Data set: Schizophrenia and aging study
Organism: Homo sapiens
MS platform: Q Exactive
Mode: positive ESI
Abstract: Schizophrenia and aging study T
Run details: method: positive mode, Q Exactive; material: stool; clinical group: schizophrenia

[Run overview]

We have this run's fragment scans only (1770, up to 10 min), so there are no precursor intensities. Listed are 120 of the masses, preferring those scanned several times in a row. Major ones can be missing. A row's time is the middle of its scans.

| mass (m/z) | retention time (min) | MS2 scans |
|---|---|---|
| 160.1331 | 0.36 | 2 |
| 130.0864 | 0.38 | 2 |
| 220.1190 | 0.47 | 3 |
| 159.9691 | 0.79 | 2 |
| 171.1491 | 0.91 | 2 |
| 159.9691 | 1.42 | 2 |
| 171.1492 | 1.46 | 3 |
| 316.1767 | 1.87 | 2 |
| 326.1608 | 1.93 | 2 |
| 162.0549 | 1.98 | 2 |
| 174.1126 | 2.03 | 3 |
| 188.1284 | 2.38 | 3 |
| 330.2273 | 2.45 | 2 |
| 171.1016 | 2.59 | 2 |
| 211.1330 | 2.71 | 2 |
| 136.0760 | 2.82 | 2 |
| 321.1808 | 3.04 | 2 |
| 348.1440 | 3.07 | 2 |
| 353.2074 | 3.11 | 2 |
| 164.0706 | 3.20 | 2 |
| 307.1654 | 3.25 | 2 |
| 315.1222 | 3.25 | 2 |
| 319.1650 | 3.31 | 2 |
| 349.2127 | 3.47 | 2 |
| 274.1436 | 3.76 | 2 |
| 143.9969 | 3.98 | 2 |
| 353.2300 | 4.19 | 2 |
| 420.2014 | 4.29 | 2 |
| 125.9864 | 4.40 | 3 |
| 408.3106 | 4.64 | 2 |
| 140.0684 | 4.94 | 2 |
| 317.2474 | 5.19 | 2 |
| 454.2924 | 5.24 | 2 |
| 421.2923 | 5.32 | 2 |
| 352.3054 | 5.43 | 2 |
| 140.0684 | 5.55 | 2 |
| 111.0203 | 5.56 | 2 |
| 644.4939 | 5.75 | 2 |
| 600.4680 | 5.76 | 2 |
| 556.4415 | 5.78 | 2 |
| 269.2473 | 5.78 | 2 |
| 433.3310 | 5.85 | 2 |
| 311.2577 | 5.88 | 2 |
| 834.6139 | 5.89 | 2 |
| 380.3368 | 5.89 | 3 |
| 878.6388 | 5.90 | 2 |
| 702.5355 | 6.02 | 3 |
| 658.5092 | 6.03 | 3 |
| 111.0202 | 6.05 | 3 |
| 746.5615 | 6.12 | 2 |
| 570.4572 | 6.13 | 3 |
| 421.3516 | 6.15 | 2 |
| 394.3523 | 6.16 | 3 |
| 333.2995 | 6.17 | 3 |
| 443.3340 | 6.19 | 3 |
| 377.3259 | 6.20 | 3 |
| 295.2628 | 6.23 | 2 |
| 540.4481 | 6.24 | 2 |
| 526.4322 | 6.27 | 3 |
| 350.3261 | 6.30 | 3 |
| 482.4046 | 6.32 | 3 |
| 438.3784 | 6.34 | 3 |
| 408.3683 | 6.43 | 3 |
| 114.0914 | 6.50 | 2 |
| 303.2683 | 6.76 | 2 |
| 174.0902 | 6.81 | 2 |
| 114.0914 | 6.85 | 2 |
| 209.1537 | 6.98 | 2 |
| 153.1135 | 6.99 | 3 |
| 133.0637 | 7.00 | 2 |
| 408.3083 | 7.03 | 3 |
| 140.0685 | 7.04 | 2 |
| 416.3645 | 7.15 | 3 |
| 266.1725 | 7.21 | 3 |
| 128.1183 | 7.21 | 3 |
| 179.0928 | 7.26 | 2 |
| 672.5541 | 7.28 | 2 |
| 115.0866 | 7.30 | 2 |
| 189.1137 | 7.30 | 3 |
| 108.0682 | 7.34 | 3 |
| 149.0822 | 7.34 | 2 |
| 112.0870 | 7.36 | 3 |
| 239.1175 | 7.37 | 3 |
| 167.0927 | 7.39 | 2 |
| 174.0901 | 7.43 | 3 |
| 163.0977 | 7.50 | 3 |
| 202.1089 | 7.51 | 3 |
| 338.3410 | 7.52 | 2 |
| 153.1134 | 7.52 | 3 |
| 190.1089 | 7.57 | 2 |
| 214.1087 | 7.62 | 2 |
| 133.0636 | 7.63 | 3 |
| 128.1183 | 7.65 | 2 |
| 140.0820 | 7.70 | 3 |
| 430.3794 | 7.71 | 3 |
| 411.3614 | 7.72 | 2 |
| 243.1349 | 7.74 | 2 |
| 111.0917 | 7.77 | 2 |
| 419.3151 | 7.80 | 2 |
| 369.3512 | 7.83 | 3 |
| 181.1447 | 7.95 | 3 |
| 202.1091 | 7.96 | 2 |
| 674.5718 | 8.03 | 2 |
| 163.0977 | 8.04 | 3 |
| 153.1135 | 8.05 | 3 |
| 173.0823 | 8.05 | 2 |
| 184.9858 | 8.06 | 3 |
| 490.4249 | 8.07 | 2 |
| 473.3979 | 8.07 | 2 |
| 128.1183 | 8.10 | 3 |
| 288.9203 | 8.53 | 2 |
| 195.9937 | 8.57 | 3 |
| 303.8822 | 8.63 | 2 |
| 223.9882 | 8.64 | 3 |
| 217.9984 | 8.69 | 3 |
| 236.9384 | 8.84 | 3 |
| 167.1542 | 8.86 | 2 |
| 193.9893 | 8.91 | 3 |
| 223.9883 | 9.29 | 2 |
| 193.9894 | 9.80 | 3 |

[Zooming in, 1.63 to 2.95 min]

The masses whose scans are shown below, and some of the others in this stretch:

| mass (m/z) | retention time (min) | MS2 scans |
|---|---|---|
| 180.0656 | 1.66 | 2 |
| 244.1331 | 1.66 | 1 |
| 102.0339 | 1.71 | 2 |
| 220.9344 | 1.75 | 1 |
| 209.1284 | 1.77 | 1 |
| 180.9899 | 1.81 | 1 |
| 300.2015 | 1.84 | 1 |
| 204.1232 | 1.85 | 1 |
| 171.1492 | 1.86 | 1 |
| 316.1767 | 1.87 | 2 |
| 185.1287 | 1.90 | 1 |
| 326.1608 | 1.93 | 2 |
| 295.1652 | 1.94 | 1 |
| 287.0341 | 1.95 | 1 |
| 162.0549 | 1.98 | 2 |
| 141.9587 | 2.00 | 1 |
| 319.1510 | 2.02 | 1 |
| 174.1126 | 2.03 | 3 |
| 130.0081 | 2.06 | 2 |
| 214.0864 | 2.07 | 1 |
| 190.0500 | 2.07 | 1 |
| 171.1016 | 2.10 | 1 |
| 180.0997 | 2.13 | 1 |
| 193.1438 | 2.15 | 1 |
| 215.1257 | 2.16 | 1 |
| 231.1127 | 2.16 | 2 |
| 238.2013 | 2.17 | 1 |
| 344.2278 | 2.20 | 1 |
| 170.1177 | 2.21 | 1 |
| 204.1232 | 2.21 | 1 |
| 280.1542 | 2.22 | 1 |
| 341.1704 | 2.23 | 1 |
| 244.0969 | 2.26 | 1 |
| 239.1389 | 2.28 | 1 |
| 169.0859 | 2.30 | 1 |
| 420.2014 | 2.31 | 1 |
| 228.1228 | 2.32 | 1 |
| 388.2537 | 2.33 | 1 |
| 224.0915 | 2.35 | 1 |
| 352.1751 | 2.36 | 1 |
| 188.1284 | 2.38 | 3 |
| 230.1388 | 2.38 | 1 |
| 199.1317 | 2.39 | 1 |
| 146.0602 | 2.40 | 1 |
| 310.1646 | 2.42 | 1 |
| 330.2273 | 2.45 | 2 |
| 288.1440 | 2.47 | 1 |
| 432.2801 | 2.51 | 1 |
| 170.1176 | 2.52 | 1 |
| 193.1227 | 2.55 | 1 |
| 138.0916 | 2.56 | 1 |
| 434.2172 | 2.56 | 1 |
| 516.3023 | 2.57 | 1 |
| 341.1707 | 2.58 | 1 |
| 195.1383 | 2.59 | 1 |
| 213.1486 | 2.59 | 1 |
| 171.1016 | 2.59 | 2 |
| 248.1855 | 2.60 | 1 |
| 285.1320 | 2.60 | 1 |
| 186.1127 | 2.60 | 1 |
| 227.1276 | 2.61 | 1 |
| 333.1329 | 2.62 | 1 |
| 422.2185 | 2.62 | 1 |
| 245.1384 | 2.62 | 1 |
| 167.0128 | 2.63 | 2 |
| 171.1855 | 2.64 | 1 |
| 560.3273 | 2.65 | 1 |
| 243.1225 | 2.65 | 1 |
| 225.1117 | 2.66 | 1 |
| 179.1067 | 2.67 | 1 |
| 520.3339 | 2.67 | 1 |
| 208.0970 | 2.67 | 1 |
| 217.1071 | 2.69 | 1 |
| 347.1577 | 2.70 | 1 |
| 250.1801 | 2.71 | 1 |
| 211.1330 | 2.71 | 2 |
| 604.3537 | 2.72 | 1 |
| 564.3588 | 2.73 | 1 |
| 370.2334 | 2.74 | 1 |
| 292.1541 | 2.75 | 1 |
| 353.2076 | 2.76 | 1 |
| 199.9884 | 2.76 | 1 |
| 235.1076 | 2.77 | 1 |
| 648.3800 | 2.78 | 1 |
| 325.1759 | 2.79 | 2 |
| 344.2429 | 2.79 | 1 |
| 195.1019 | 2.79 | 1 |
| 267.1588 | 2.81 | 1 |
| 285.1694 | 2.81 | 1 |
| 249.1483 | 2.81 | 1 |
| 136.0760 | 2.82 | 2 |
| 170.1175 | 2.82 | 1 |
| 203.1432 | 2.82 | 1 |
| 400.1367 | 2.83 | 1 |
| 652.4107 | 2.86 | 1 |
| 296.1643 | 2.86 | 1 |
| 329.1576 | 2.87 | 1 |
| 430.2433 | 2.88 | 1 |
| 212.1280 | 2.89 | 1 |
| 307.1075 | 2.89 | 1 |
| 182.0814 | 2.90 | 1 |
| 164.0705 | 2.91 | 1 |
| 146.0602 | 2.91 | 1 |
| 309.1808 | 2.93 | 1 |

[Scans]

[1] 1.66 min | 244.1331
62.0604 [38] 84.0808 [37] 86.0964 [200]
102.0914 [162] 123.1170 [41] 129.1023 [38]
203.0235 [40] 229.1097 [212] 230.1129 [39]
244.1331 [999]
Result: Composition C15H18NO2+; not identified further. This scan alone may not settle the call. (p = 0.97).
Structure candidates for C15H17NO2 [M+H]+, most likely first:
- 4-methoxy-N-(4-methoxyphenyl)-N-methylaniline, COc1ccc(N(C)c2ccc(OC)cc2)cc1, p=0.10
- 5,8-dimethoxy-1,2,3,4-tetrahydroacridine, COc1ccc(OC)c2nc3c(cc12)CCCC3, p=0.08
- something else, p=0.82
Peak formulas, by exact mass:
- 62.0604 C2H8NO+ (C13H10O lost)
- 84.0808 C5H10N+ (C10H8O2 lost)
- 86.0964 C5H12N+ (C10H6O2 lost)
- 102.0914 C5H12NO+ (C10H6O lost)
- 123.1170 C9H15+ (C6H3NO2 lost)
- 229.1097 C14H15NO2+•
- 244.1331 C15H18NO2+ (precursor)

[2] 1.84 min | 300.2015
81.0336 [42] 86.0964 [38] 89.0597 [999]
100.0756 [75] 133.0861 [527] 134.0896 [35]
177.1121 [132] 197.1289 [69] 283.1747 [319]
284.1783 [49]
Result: Composition C12H30NO7+; not identified further. (p = 1.00). Class: Organooxygen compounds.
Peak formulas, by exact mass:
- 81.0336 C5H5O+
- 89.0597 C4H9O2+
- 133.0861 C6H13O3+
- 283.1747 C12H27O7+ (NH3 lost)

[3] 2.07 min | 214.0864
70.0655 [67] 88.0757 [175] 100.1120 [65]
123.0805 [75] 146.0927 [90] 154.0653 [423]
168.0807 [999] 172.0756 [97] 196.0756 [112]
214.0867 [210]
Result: Composition C13H12NO2+; not identified further. (p = 0.99).
Peak formulas, by exact mass:
- 154.0653 C11H8N+ (C2H4O2 lost)
- 168.0807 C12H10N+ (CH2O2 lost)
- 172.0756 C11H10NO+ (C2H2O lost)
- 196.0756 C13H10NO+ (H2O lost)
- 214.0867 C13H12NO2+ (precursor)

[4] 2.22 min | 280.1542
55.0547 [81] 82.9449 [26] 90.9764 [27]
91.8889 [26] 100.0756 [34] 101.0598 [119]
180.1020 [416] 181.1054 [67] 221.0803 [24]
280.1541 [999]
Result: Best ion formula, uncertain: C15H22NO4+. (p = 0.74).
Peak formulas, by exact mass:
- 55.0547 C4H7+
- 100.0756 C5H10NO+ (C10H12O3 lost)
- 101.0598 C5H9O2+ (C10H13NO2 lost)
- 180.1020 C10H14NO2+ (C5H8O2 lost)
- 221.0803 C12H13O4+ (C3H9N lost)
- 280.1541 C15H22NO4+ (precursor)

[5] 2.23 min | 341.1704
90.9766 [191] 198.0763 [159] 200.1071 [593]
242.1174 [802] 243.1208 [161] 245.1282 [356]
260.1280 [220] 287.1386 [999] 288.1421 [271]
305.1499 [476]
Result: Best ion formula, uncertain: C16H25N2O6+. (p = 0.61).
Peak formulas, by exact mass:
- 198.0763 C9H12NO4+ (C7H13NO2 lost)
- 200.1071 C13H14NO+
- 242.1174 C15H16NO2+
- 245.1282 C14H17N2O2+
- 260.1280 C15H18NO3+
- 287.1386 C16H19N2O3+ (3 H2O lost)
- 305.1499 C16H21N2O4+ (2 H2O lost)

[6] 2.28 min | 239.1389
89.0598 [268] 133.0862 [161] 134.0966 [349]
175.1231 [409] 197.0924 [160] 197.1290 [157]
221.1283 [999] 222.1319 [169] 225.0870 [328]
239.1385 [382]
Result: Composition C12H19N2O3+; not identified further. (p = 0.99).
Peak formulas, by exact mass:
- 134.0966 C9H12N+ (C3H7NO3 lost)
- 175.1231 C11H15N2+ (CH2O2 + H2O lost)
- 197.0924 C9H13N2O3+ (C3H6 lost)
- 197.1290 C10H17N2O2+ (C2H2O lost)
- 221.1283 C12H17N2O2+ (H2O lost)
- 239.1385 C12H19N2O3+ (precursor)

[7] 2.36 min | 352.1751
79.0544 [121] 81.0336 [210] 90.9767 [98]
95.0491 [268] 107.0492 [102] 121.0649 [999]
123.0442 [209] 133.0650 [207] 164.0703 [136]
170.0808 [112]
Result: Likely formula C18H25NO6 ([M+H]+, ion C18H26NO6+). (p = 0.87).
Structure candidates for C18H25NO6 [M+H]+, most likely first:
- CC(O)C(O)C(O)C(O)C=CC=CC(=O)NCCc1ccc(O)cc1 (in silico), p=0.21
- something else, p=0.79
Peak formulas, by exact mass:
- 79.0544 C6H7+
- 81.0336 C5H5O+
- 95.0491 C6H7O+
- 107.0492 C7H7O+
- 121.0649 C8H9O+
- 123.0442 C7H7O2+
- 133.0650 C9H9O+
- 164.0703 C9H10NO2+ (C9H16O4 lost)
- 170.0808 C8H12NO3+ (C10H14O3 lost)

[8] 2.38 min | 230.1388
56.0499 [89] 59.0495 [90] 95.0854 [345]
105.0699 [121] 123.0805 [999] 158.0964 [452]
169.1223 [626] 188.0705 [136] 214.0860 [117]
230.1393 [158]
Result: Composition C11H20NO4+; not identified further. (p = 0.98).
Peak formulas, by exact mass:
- 56.0499 C3H6N+ (C8H14O4 lost)
- 59.0495 C3H7O+ (C8H13NO3 lost)
- 95.0854 C7H11+ (C4H9NO4 lost)
- 105.0699 C8H9+
- 123.0805 C8H11O+ (C3H9NO3 lost)
- 158.0964 C11H12N+
- 169.1223 C10H17O2+ (CH3NO2 lost)
- 230.1393 C11H20NO4+ (precursor)

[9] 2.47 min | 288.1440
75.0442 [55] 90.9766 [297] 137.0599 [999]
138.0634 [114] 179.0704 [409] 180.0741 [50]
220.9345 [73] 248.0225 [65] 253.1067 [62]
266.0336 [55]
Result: Likely formula C13H18O6 ([M+NH4]+, ion C13H22NO6+). (p = 0.96).
Peak formulas, by exact mass:
- 75.0442 C3H7O2+
- 137.0599 C8H9O2+ (C5H13NO4 lost)
- 179.0704 C10H11O3+
- 253.1067 C13H17O5+ (H2O + NH3 lost)

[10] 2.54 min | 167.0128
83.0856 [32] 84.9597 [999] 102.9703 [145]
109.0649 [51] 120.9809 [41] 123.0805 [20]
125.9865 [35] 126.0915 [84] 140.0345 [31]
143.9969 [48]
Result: Likely inorganic or metal-containing ion. (p = 0.80)

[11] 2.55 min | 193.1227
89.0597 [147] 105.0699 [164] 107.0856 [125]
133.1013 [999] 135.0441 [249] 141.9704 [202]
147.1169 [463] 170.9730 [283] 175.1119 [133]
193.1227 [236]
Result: Likely formula C12H16O2 ([M+H]+, ion C12H17O2+). (p = 0.85).
Peak formulas, by exact mass:
- 105.0699 C8H9+ (C4H8O2 lost)
- 107.0856 C8H11+ (C4H6O2 lost)
- 133.1013 C10H13+ (C2H4O2 lost)
- 135.0441 C8H7O2+ (C4H10 lost)
- 147.1169 C11H15+ (CH2O2 lost)
- 175.1119 C12H15O+ (H2O lost)
- 193.1227 C12H17O2+ (precursor)

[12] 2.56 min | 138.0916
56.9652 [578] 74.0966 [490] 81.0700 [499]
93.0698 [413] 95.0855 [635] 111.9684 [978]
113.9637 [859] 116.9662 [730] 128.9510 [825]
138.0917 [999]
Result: Best ion formula, uncertain: C8H12NO+. This scan alone may not settle the call. Much of the strong signal is not assigned to this ion.

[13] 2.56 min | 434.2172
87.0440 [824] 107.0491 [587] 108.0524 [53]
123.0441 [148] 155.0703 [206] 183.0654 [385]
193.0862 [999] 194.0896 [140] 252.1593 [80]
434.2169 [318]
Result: Low-mass fragments fit 155.0703 C8H11O3+, 123.0441 C7H7O2+, 107.0491 C7H7O+, 87.0440 C4H7O2+.

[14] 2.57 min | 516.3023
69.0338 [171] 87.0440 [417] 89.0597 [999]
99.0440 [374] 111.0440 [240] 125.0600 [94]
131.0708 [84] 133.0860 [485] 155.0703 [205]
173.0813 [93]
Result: Best ion formula, uncertain: C22H46NO12+. (p = 0.69).
Structure candidates for C22H42O12 [M+NH4]+, most likely first:
- OCCOCCOCCOCCOC1COC2C(OCCOCCOCCOCCO)COC12, p=0.28
- O=C(CCCCC(=O)OCCOCCOCCOCCO)OCCOCCOCCOCCO, p=0.06
- OCCOCCOCCOCCOCCOC1COC2C(OCCOCCOCCO)COC12 (in silico), p=0.03
- something else, p=0.63
Peak formulas, by exact mass:
- 69.0338 C4H5O+
- 87.0440 C4H7O2+
- 89.0597 C4H9O2+
- 99.0440 C5H7O2+
- 111.0440 C6H7O2+
- 125.0600 C7H9O2+
- 131.0708 C6H11O3+
- 133.0860 C6H13O3+
- 155.0703 C8H11O3+
- 173.0813 C8H13O4+

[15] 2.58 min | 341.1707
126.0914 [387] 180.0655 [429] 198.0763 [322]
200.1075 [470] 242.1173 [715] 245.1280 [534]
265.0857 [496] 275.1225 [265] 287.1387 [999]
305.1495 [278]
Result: Likely formula C16H24N2O6 ([M+H]+, ion C16H25N2O6+). (p = 0.74).
Peak formulas, by exact mass:
- 126.0914 C7H12NO+
- 180.0655 C9H10NO3+ (C7H15NO3 lost)
- 198.0763 C9H12NO4+ (C7H13NO2 lost)
- 200.1075 C13H14NO+
- 242.1173 C15H16NO2+
- 245.1280 C14H17N2O2+
- 287.1387 C16H19N2O3+ (3 H2O lost)
- 305.1495 C16H21N2O4+ (2 H2O lost)

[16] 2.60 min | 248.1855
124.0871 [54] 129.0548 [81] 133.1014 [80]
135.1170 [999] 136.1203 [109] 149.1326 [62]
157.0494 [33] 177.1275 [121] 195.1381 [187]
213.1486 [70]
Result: Likely formula C12H22O4 ([M+NH4]+, ion C12H26NO4+). (p = 0.99).
Peak formulas, by exact mass:
- 129.0548 C6H9O3+
- 133.1014 C10H13+
- 135.1170 C10H15+
- 149.1326 C11H17+
- 177.1275 C12H17O+
- 195.1381 C12H19O2+ (2 H2O + NH3 lost)
- 213.1486 C12H21O3+ (H2O + NH3 lost)

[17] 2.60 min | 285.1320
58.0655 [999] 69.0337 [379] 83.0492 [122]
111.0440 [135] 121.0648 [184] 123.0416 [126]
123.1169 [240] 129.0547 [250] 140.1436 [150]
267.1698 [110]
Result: Best ion formula, uncertain: C14H21O6+. This scan alone may not settle the call. (p = 0.70).
Structure candidates for C14H20O6 [M+H]+, most likely first:
- Cc1ccc(C2OCC(O)C(C(O)C(O)CO)O2)cc1, p=0.07
- Cc1ccc(C2OC(CO)C(O)C(C(O)CO)O2)cc1, p=0.06
- OCC(O)C1OCc2ccccc2COC1C(O)CO, p=0.04
- something else, p=0.83
Peak formulas, by exact mass:
- 69.0337 C4H5O+
- 83.0492 C5H7O+
- 111.0440 C6H7O2+ (C8H14O4 lost)
- 121.0648 C8H9O+ (C6H12O5 lost)
- 123.1169 C9H15+ (C5H6O6 lost)
- 129.0547 C6H9O3+ (C8H12O3 lost)

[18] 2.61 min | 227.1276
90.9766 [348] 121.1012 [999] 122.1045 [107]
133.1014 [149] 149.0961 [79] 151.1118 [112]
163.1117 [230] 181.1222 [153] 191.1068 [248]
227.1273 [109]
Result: Likely formula C12H18O4 ([M+H]+, ion C12H19O4+). (p = 0.87).
Peak formulas, by exact mass:
- 121.1012 C9H13+ (C3H6O4 lost)
- 133.1014 C10H13+ (C2H6O4 lost)
- 149.0961 C10H13O+ (C2H6O3 lost)
- 151.1118 C10H15O+ (C2H4O3 lost)
- 163.1117 C11H15O+ (CH2O2 + H2O lost)
- 181.1222 C11H17O2+ (CH2O2 lost)
- 191.1068 C12H15O2+ (2 H2O lost)
- 227.1273 C12H19O4+ (precursor)

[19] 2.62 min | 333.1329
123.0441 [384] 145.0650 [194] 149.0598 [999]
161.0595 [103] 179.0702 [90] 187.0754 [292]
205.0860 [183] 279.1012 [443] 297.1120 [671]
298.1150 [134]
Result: Composition C18H21O6+; not identified further. (p = 1.00).
Peak formulas, by exact mass:
- 123.0441 C7H7O2+
- 145.0650 C10H9O+ (C8H12O5 lost)
- 149.0598 C9H9O2+ (C9H12O4 lost)
- 161.0595 C10H9O2+ (C8H12O4 lost)
- 179.0702 C10H11O3+ (C8H10O3 lost)
- 187.0754 C12H11O2+ (C6H10O4 lost)
- 205.0860 C12H13O3+ (C6H8O3 lost)
- 279.1012 C18H15O3+ (3 H2O lost)
- 297.1120 C18H17O4+ (2 H2O lost)

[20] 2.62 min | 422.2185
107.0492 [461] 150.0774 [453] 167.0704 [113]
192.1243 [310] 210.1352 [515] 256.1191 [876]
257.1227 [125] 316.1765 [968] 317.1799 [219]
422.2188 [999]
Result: Best ion formula, uncertain: C23H28N5O3+. (p = 0.51).
Peak formulas, by exact mass:
- 107.0492 C7H7O+
- 150.0774 C6H8N5+
- 167.0704 C9H11O3+
- 192.1243 C9H14N5+
- 210.1352 C9H16N5O+
- 256.1191 C13H14N5O+ (C10H14O2 lost)
- 316.1765 C16H22N5O2+ (C7H6O lost)
- 422.2188 C23H28N5O3+ (precursor)

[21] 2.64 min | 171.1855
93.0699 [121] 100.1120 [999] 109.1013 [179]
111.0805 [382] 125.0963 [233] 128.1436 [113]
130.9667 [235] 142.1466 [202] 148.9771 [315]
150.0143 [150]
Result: Likely formula C10H22N2 ([M+H]+, ion C10H23N2+). Much of the strong signal is not assigned to this ion.

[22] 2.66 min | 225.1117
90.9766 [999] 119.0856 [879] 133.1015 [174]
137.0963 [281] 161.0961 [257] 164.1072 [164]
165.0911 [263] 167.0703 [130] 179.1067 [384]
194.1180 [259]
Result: Likely formula C12H16O4 ([M+H]+, ion C12H17O4+). (p = 0.80).
Peak formulas, by exact mass:
- 119.0856 C9H11+ (C3H6O4 lost)
- 133.1015 C10H13+ (C2H4O4 lost)
- 137.0963 C9H13O+ (C3H4O3 lost)
- 161.0961 C11H13O+ (CH2O2 + H2O lost)
- 165.0911 C10H13O2+ (C2H4O2 lost)
- 167.0703 C9H11O3+ (C3H6O lost)
- 179.1067 C11H15O2+ (CH2O2 lost)

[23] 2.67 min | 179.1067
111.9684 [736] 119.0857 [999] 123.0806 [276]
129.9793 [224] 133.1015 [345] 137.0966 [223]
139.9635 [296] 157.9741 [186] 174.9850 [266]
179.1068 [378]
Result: Likely formula C11H14O2 ([M+H]+, ion C11H15O2+). (p = 0.85).
Peak formulas, by exact mass:
- 119.0857 C9H11+ (C2H4O2 lost)
- 123.0806 C8H11O+ (C3H4O lost)
- 133.1015 C10H13+ (CH2O2 lost)
- 137.0966 C9H13O+ (C2H2O lost)
- 179.1068 C11H15O2+ (precursor)

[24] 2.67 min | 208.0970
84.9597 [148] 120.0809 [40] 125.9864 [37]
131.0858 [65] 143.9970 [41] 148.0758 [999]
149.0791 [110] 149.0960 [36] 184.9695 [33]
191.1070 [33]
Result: Likely formula C11H13NO3 ([M+H]+, ion C11H14NO3+). This scan alone may not settle the call. (p = 0.84).
Structure candidates for C11H13NO3 [M+H]+, most likely first:
- N-acetylphenylalanine, CC(=O)NC(Cc1ccccc1)C(=O)O, p=0.25
- something else, p=0.75
Peak formulas, by exact mass:
- 120.0809 C8H10N+ (C3H4O3 lost)
- 131.0858 C10H11+ (CH3NO3 lost)
- 148.0758 C9H10NO+ (C2H4O2 lost)

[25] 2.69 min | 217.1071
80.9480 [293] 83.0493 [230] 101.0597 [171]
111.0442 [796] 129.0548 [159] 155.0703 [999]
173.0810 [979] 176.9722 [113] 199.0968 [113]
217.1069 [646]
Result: Composition C10H17O5+; not identified further. (p = 0.99).
Peak formulas, by exact mass:
- 83.0493 C5H7O+ (C5H10O4 lost)
- 101.0597 C5H9O2+ (C5H8O3 lost)
- 111.0442 C6H7O2+ (C4H10O3 lost)
- 129.0548 C6H9O3+ (C4H8O2 lost)
- 155.0703 C8H11O3+ (C2H6O2 lost)
- 173.0810 C8H13O4+ (C2H4O lost)
- 199.0968 C10H15O4+ (H2O lost)
- 217.1069 C10H17O5+ (precursor)

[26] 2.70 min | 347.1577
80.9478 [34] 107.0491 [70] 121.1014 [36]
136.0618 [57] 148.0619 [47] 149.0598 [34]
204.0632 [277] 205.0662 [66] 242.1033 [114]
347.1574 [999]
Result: Best ion formula, uncertain: C16H24N2NaO5+. This scan alone may not settle the call. (p = 0.73).
Peak formulas, by exact mass:
- 107.0491 C7H7O+
- 121.1014 C9H13+
- 149.0598 C9H9O2+ (C7H15N2NaO3 lost)
- 204.0632 C9H11NNaO3+ (C7H13NO2 lost)
- 242.1033 C11H16NO5+ (C5H8NNa lost)
- 347.1574 C16H24N2NaO5+ (precursor)

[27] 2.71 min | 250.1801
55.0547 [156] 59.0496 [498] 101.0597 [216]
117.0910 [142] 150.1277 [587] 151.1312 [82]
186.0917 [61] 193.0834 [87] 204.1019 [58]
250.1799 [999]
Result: Composition C15H24NO2+; not identified further. (p = 1.00).
Peak formulas, by exact mass:
- 55.0547 C4H7+ (C11H17NO2 lost)
- 59.0496 C3H7O+ (C12H17NO lost)
- 101.0597 C5H9O2+ (C10H15N lost)
- 117.0910 C6H13O2+ (C9H11N lost)
- 150.1277 C10H16N+ (C5H8O2 lost)
- 250.1799 C15H24NO2+ (precursor)

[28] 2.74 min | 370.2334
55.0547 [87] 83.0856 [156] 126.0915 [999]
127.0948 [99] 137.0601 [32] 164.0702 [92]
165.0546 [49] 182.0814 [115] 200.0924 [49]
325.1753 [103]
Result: Losses from the precursor: C2H7N to 325.1753. Ranked ion formulas (unconfirmed): C18H32N3O5+ 0.64. Top candidate: [M+H]+ of C18H31N3O5. Under C18H32N3O5+: assigned product ions: 325.1753 C16H25N2O5+, 200.0924 C9H14NO4+, 182.0814 C9H12NO3+, 165.0546 C9H9O3+, 164.0702 C9H10NO2+, 126.0915 C7H12NO+, 83.0856 C6H11+, 55.0547 C4H7+.

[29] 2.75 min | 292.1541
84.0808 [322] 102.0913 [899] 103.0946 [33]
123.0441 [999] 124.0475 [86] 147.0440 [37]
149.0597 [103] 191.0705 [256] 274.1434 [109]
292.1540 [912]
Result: Composition C16H22NO4+; not identified further. (p = 0.99).
Peak formulas, by exact mass:
- 84.0808 C5H10N+
- 102.0913 C5H12NO+ (C11H10O3 lost)
- 123.0441 C7H7O2+ (C9H15NO2 lost)
- 149.0597 C9H9O2+ (C7H13NO2 lost)
- 191.0705 C11H11O3+ (C5H11NO lost)
- 274.1434 C16H20NO3+ (H2O lost)
- 292.1540 C16H22NO4+ (precursor)

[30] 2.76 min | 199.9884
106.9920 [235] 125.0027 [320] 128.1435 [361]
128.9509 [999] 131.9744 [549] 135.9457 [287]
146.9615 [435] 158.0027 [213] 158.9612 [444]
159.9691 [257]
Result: Likely inorganic or metal-containing ion. (p = 0.80)

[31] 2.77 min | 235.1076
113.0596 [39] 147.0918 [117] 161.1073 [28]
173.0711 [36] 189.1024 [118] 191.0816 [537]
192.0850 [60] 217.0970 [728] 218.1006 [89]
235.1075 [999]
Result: Tentatively 4-(2-hydroxyethyl)-6,7-dimethyl-1H-quinoxaline-2,3-dione, Cc1cc2[nH]c(=O)c(=O)n(CCO)c2cc1C (C12H14N2O3, [M+H]+). (p = 0.56).
Structure candidates for C12H14N2O3 [M+H]+, most likely first:
- 4-(2-hydroxyethyl)-6,7-dimethyl-1H-quinoxaline-2,3-dione, Cc1cc2[nH]c(=O)c(=O)n(CCO)c2cc1C, p=0.56
- something else, p=0.44
Peak formulas, by exact mass:
- 113.0596 C6H9O2+ (C6H6N2O lost)
- 147.0918 C9H11N2+ (C3H4O3 lost)
- 173.0711 C10H9N2O+ (C2H6O2 lost)
- 189.1024 C11H13N2O+ (CH2O2 lost)
- 191.0816 C10H11N2O2+ (C2H4O lost)
- 217.0970 C12H13N2O2+ (H2O lost)
- 235.1075 C12H15N2O3+ (precursor)

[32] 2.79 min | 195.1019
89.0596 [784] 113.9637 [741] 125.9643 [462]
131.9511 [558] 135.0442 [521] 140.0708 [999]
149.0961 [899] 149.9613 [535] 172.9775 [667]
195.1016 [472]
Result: Best ion formula, uncertain: C11H15O3+.

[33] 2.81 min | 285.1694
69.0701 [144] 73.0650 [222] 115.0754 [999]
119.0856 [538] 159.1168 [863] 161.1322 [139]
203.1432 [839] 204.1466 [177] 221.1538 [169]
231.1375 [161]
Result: Composition C15H25O5+; not identified further. (p = 0.99).
Peak formulas, by exact mass:
- 69.0701 C5H9+
- 73.0650 C4H9O+
- 115.0754 C6H11O2+ (C9H14O3 lost)
- 119.0856 C9H11+ (C6H14O5 lost)
- 159.1168 C12H15+
- 161.1322 C12H17+ (C3H8O5 lost)
- 203.1432 C14H19O+
- 221.1538 C14H21O2+ (CH2O2 + H2O lost)
- 231.1375 C15H19O2+ (3 H2O lost)

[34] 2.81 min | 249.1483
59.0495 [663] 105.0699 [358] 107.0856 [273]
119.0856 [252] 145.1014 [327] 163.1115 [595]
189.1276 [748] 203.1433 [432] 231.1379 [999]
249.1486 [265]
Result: Composition C15H21O3+; not identified further. (p = 1.00).
Peak formulas, by exact mass:
- 59.0495 C3H7O+ (C12H14O2 lost)
- 105.0699 C8H9+ (C7H12O3 lost)
- 107.0856 C8H11+ (C7H10O3 lost)
- 119.0856 C9H11+ (C6H10O3 lost)
- 145.1014 C11H13+ (C4H8O3 lost)
- 163.1115 C11H15O+ (C4H6O2 lost)
- 189.1276 C13H17O+ (C2H4O2 lost)
- 203.1433 C14H19O+ (CH2O2 lost)
- 231.1379 C15H19O2+ (H2O lost)
- 249.1486 C15H21O3+ (precursor)

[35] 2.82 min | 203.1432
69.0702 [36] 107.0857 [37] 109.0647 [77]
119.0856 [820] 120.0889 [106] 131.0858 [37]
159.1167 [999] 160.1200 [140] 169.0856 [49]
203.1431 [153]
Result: Composition C14H19O+; not identified further. (p = 0.98).
Peak formulas, by exact mass:
- 109.0647 C7H9O+ (C7H10 lost)
- 119.0856 C9H11+ (C5H8O lost)
- 159.1167 C12H15+ (C2H4O lost)
- 203.1431 C14H19O+ (precursor)

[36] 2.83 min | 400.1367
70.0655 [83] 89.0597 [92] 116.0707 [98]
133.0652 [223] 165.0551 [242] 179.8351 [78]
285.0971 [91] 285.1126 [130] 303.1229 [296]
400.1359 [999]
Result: Low-mass fragments fit 116.0707 C5H10NO2+, 89.0597 C4H9O2+, 70.0655 C4H8N+. Possible markers: 89.0597 (polyethylene glycol unit), 70.0655 (proline immonium). Ranked ion formulas (unconfirmed): C19H23NNaO7+ 0.49; C14H27NO10P+ 0.23.

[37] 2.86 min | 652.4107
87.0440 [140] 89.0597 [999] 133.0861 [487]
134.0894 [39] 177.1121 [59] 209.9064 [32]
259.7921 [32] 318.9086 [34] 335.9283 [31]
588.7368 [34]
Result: [M+NH4]+ of C28H58O15, probably HO-PEG14-OH, OCCOCCOCCOCCOCCOCCOCCOCCOCCOCCOCCOCCOCCOCCO. (p = 0.84). Class: Organooxygen compounds.
Structure candidates for C28H58O15 [M+NH4]+, most likely first:
- HO-PEG14-OH, OCCOCCOCCOCCOCCOCCOCCOCCOCCOCCOCCOCCOCCOCCO, p=0.84
- something else, p=0.16
Peak formulas, by exact mass:
- 87.0440 C4H7O2+
- 89.0597 C4H9O2+
- 133.0861 C6H13O3+
- 177.1121 C8H17O4+

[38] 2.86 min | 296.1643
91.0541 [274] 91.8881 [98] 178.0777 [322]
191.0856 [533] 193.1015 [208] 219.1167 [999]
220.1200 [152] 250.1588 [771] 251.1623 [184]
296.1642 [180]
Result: Likely formula C19H21NO2 ([M+H]+, ion C19H22NO2+). (p = 0.98).
Structure candidates for C19H21NO2 [M+H]+, most likely first:
- CNCCCC1(C(=O)O)c2ccccc2Cc2ccccc21 (in silico), p=0.08
- CNCCCC12OC(c3ccccc31)C(O)c1ccccc12, p=0.06
- something else, p=0.86
Peak formulas, by exact mass:
- 91.0541 C7H7+
- 178.0777 C14H10+•
- 191.0856 C15H11+ (C4H11NO2 lost)
- 193.1015 C15H13+ (C4H9NO2 lost)
- 219.1167 C17H15+ (C2H7NO2 lost)
- 250.1588 C18H20N+ (CH2O2 lost)
- 296.1642 C19H22NO2+ (precursor)

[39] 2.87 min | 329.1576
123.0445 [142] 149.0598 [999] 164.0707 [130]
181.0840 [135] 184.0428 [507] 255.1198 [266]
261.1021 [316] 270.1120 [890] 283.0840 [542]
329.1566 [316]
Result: Low-mass fragments fit 123.0445 C7H7O2+.

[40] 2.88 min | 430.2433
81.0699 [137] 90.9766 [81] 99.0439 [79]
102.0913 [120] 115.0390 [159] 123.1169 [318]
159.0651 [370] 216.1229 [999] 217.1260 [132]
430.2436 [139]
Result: [M+H]+ of C21H35NO8, probably COC(=O)CCC(=O)OCCN1C(C)(C)CC(OC(=O)CCC(=O)OC)CC1(C)C. (p = 0.77).
Structure candidates for C21H35NO8 [M+H]+, most likely first:
- COC(=O)CCC(=O)OCCN1C(C)(C)CC(OC(=O)CCC(=O)OC)CC1(C)C, p=0.77
- something else, p=0.23
Peak formulas, by exact mass:
- 81.0699 C6H9+
- 99.0439 C5H7O2+
- 102.0913 C5H12NO+
- 115.0390 C5H7O3+
- 123.1169 C9H15+
- 159.0651 C7H11O4+
- 216.1229 C10H18NO4+
- 430.2436 C21H36NO8+ (precursor)

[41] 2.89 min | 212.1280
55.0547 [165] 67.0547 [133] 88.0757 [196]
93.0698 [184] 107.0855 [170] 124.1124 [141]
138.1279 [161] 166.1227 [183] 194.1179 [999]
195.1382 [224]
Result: Composition C11H18NO3+; not identified further. (p = 0.99).
Peak formulas, by exact mass:
- 55.0547 C4H7+ (C7H11NO3 lost)
- 67.0547 C5H7+ (C6H11NO3 lost)
- 88.0757 C4H10NO+ (C7H8O2 lost)
- 93.0698 C7H9+ (C4H9NO3 lost)
- 107.0855 C8H11+ (C3H7NO3 lost)
- 124.1124 C8H14N+ (C3H4O3 lost)
- 138.1279 C9H16N+ (C2H2O3 lost)
- 166.1227 C10H16NO+ (CH2O2 lost)
- 194.1179 C11H16NO2+ (H2O lost)

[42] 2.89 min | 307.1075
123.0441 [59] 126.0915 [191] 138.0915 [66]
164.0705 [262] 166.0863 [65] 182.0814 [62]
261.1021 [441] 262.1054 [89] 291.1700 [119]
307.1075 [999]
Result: Best ion formula, uncertain: C18H15N2O3+. (p = 0.59).
Peak formulas, by exact mass:
- 123.0441 C7H7O2+ (C11H8N2O lost)
- 164.0705 C9H10NO2+ (C9H5NO lost)
- 261.1021 C17H13N2O+ (CH2O2 lost)
- 307.1075 C18H15N2O3+ (precursor)

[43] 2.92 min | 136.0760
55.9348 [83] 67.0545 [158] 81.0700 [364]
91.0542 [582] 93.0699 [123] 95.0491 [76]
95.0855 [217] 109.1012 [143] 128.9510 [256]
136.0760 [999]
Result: Composition C8H10NO+; not identified further. (p = 1.00).
Peak formulas, by exact mass:
- 67.0545 C5H7+ (C3H3NO lost)
- 81.0700 C6H9+ (C2HNO lost)
- 91.0542 C7H7+ (CH3NO lost)
- 93.0699 C7H9+ (HNCO lost)
- 95.0491 C6H7O+ (C2H3N lost)
- 136.0760 C8H10NO+ (precursor)

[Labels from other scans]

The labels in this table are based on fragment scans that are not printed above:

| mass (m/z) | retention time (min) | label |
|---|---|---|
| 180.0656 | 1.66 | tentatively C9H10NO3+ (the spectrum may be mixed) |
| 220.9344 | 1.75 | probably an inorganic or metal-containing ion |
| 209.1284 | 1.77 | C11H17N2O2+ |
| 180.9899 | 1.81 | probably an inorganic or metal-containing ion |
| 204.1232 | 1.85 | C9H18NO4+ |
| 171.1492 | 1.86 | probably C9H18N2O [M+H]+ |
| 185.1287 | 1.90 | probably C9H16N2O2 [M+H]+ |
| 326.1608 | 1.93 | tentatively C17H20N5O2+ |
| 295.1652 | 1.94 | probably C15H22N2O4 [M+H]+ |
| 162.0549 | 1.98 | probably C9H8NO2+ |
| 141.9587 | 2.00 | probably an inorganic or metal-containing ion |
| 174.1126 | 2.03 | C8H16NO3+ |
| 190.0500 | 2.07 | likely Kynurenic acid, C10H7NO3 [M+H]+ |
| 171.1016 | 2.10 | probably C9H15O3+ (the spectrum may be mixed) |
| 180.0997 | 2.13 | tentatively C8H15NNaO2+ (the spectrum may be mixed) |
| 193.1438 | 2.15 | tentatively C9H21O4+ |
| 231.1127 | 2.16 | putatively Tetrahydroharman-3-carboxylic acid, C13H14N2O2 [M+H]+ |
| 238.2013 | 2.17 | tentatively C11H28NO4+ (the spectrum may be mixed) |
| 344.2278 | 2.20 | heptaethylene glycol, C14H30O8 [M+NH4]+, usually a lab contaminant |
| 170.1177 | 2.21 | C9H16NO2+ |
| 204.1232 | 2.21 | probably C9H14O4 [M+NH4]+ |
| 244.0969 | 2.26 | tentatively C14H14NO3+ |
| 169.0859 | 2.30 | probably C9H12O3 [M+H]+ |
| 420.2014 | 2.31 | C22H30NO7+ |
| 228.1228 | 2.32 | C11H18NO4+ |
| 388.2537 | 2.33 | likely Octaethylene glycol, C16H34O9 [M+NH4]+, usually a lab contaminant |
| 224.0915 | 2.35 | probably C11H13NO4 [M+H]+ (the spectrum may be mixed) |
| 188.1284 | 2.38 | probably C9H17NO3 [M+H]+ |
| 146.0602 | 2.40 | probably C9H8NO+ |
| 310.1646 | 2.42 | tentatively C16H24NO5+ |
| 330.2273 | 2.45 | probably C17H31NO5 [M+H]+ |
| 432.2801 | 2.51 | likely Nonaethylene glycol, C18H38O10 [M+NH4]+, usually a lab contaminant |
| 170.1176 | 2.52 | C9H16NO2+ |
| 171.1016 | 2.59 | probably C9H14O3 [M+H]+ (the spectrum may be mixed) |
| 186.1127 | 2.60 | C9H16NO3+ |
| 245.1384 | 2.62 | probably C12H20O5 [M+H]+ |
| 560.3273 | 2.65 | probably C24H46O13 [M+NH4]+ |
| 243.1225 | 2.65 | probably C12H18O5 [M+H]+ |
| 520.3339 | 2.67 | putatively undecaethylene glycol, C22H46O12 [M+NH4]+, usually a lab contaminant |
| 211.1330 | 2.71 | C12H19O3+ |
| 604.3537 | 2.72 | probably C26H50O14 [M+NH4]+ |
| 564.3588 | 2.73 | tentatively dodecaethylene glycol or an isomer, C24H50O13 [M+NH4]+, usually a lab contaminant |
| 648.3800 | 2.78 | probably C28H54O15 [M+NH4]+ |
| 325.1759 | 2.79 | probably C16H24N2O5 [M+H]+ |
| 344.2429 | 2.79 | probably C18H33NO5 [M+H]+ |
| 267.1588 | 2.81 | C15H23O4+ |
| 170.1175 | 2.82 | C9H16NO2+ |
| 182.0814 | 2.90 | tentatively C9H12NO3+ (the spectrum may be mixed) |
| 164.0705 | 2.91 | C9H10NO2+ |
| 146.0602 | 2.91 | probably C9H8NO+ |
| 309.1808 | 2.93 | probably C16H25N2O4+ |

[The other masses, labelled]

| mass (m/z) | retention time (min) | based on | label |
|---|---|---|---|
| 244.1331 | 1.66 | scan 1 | probably C15H18NO2+ |
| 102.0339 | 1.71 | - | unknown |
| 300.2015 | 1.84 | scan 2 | C12H30NO7+ |
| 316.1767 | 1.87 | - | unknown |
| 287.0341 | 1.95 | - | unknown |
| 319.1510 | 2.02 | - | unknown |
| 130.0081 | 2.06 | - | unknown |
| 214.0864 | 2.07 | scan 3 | C13H12NO2+ |
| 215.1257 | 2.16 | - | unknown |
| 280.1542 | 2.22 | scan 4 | tentatively C15H22NO4+ |
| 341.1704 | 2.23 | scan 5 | tentatively C16H25N2O6+ |
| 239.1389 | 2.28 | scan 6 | C12H19N2O3+ |
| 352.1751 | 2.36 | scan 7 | probably C18H25NO6 [M+H]+ |
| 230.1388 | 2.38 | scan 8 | C11H20NO4+ |
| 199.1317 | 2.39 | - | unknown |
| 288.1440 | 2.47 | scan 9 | probably C13H18O6 [M+NH4]+ |
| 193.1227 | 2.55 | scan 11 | probably C12H16O2 [M+H]+ |
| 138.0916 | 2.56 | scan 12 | tentatively C8H12NO+ (the spectrum may be mixed) |
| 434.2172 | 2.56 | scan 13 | unknown |
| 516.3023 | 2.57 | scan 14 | tentatively C22H46NO12+ |
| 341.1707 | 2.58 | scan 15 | probably C16H24N2O6 [M+H]+ |
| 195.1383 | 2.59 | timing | probably [M+H-2H2O]+ of the molecule that gives 248.1855 (C12H22O4) |
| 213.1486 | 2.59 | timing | probably [M+H-H2O]+ of the molecule that gives 248.1855 (C12H22O4) |
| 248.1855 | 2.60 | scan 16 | probably C12H22O4 [M+NH4]+ |
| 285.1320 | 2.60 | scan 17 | tentatively C14H21O6+ |
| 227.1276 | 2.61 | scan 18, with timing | probably [M+H-H2O]+ of the molecule that gives 245.1384 (C12H20O5) |
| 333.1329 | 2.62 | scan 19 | C18H21O6+ |
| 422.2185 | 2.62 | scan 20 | tentatively C23H28N5O3+ |
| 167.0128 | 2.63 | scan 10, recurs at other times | probably an inorganic or metal-containing ion (perhaps background, or a peak's tail) |
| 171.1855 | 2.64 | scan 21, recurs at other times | probably C10H22N2 [M+H]+ (the spectrum may be mixed) (perhaps background, or a peak's tail) |
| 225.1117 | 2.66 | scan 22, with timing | probably [M+H-H2O]+ of the molecule that gives 243.1225 (C12H18O5) |
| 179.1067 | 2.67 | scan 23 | probably C11H14O2 [M+H]+ |
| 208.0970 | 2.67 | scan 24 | probably C11H13NO3 [M+H]+ |
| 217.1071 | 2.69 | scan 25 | C10H17O5+ |
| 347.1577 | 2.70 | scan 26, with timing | probably [M+Na]+ of the molecule that gives 325.1759 (C16H24N2O5) |
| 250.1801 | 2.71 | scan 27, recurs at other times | C15H24NO2+ (perhaps background, or a peak's tail) |
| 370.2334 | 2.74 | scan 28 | unknown |
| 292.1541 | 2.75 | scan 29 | C16H22NO4+ |
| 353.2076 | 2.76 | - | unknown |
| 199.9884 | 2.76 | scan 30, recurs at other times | probably an inorganic or metal-containing ion (perhaps background, or a peak's tail) |
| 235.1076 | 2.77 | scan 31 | tentatively 4-(2-hydroxyethyl)-6,7-dimethyl-1H-quinoxaline-2,3-dione, C12H14N2O3 [M+H]+ |
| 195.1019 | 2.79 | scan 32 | tentatively C11H15O3+ |
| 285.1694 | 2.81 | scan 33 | C15H25O5+ |
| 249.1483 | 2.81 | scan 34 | C15H21O3+ |
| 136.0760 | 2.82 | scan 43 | C8H10NO+ |
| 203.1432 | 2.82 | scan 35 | C14H19O+ |
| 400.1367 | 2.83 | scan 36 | unknown |
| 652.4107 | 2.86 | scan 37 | likely HO-PEG14-OH, C28H58O15 [M+NH4]+, usually a lab contaminant |
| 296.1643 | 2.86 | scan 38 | probably C19H21NO2 [M+H]+ |
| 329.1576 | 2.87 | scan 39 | unknown |
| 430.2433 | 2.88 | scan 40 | likely COC(=O)CCC(=O)OCCN1C(C)(C)CC(OC(=O)CCC(=O)OC)CC1(C)C, C21H35NO8 [M+H]+, usually a lab contaminant |
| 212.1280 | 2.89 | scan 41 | C11H18NO3+ |
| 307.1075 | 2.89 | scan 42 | tentatively C18H15N2O3+ |

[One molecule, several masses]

- At 2.60 min, 3 masses probably come from one molecule, C12H22O4: 248.1855 [M+NH4]+, 213.1486 [M+H-H2O]+ and 195.1383 [M+H-2H2O]+.
- At 2.62 min, 2 masses probably come from one molecule, C12H20O5: 245.1384 [M+H]+ and 227.1276 [M+H-H2O]+.
- At 2.65 min, 2 masses probably come from one molecule, C12H18O5: 243.1225 [M+H]+ and 225.1117 [M+H-H2O]+.
- At 2.79 min, 2 masses probably come from one molecule, C16H24N2O5: 325.1759 [M+H]+ and 347.1577 [M+Na]+.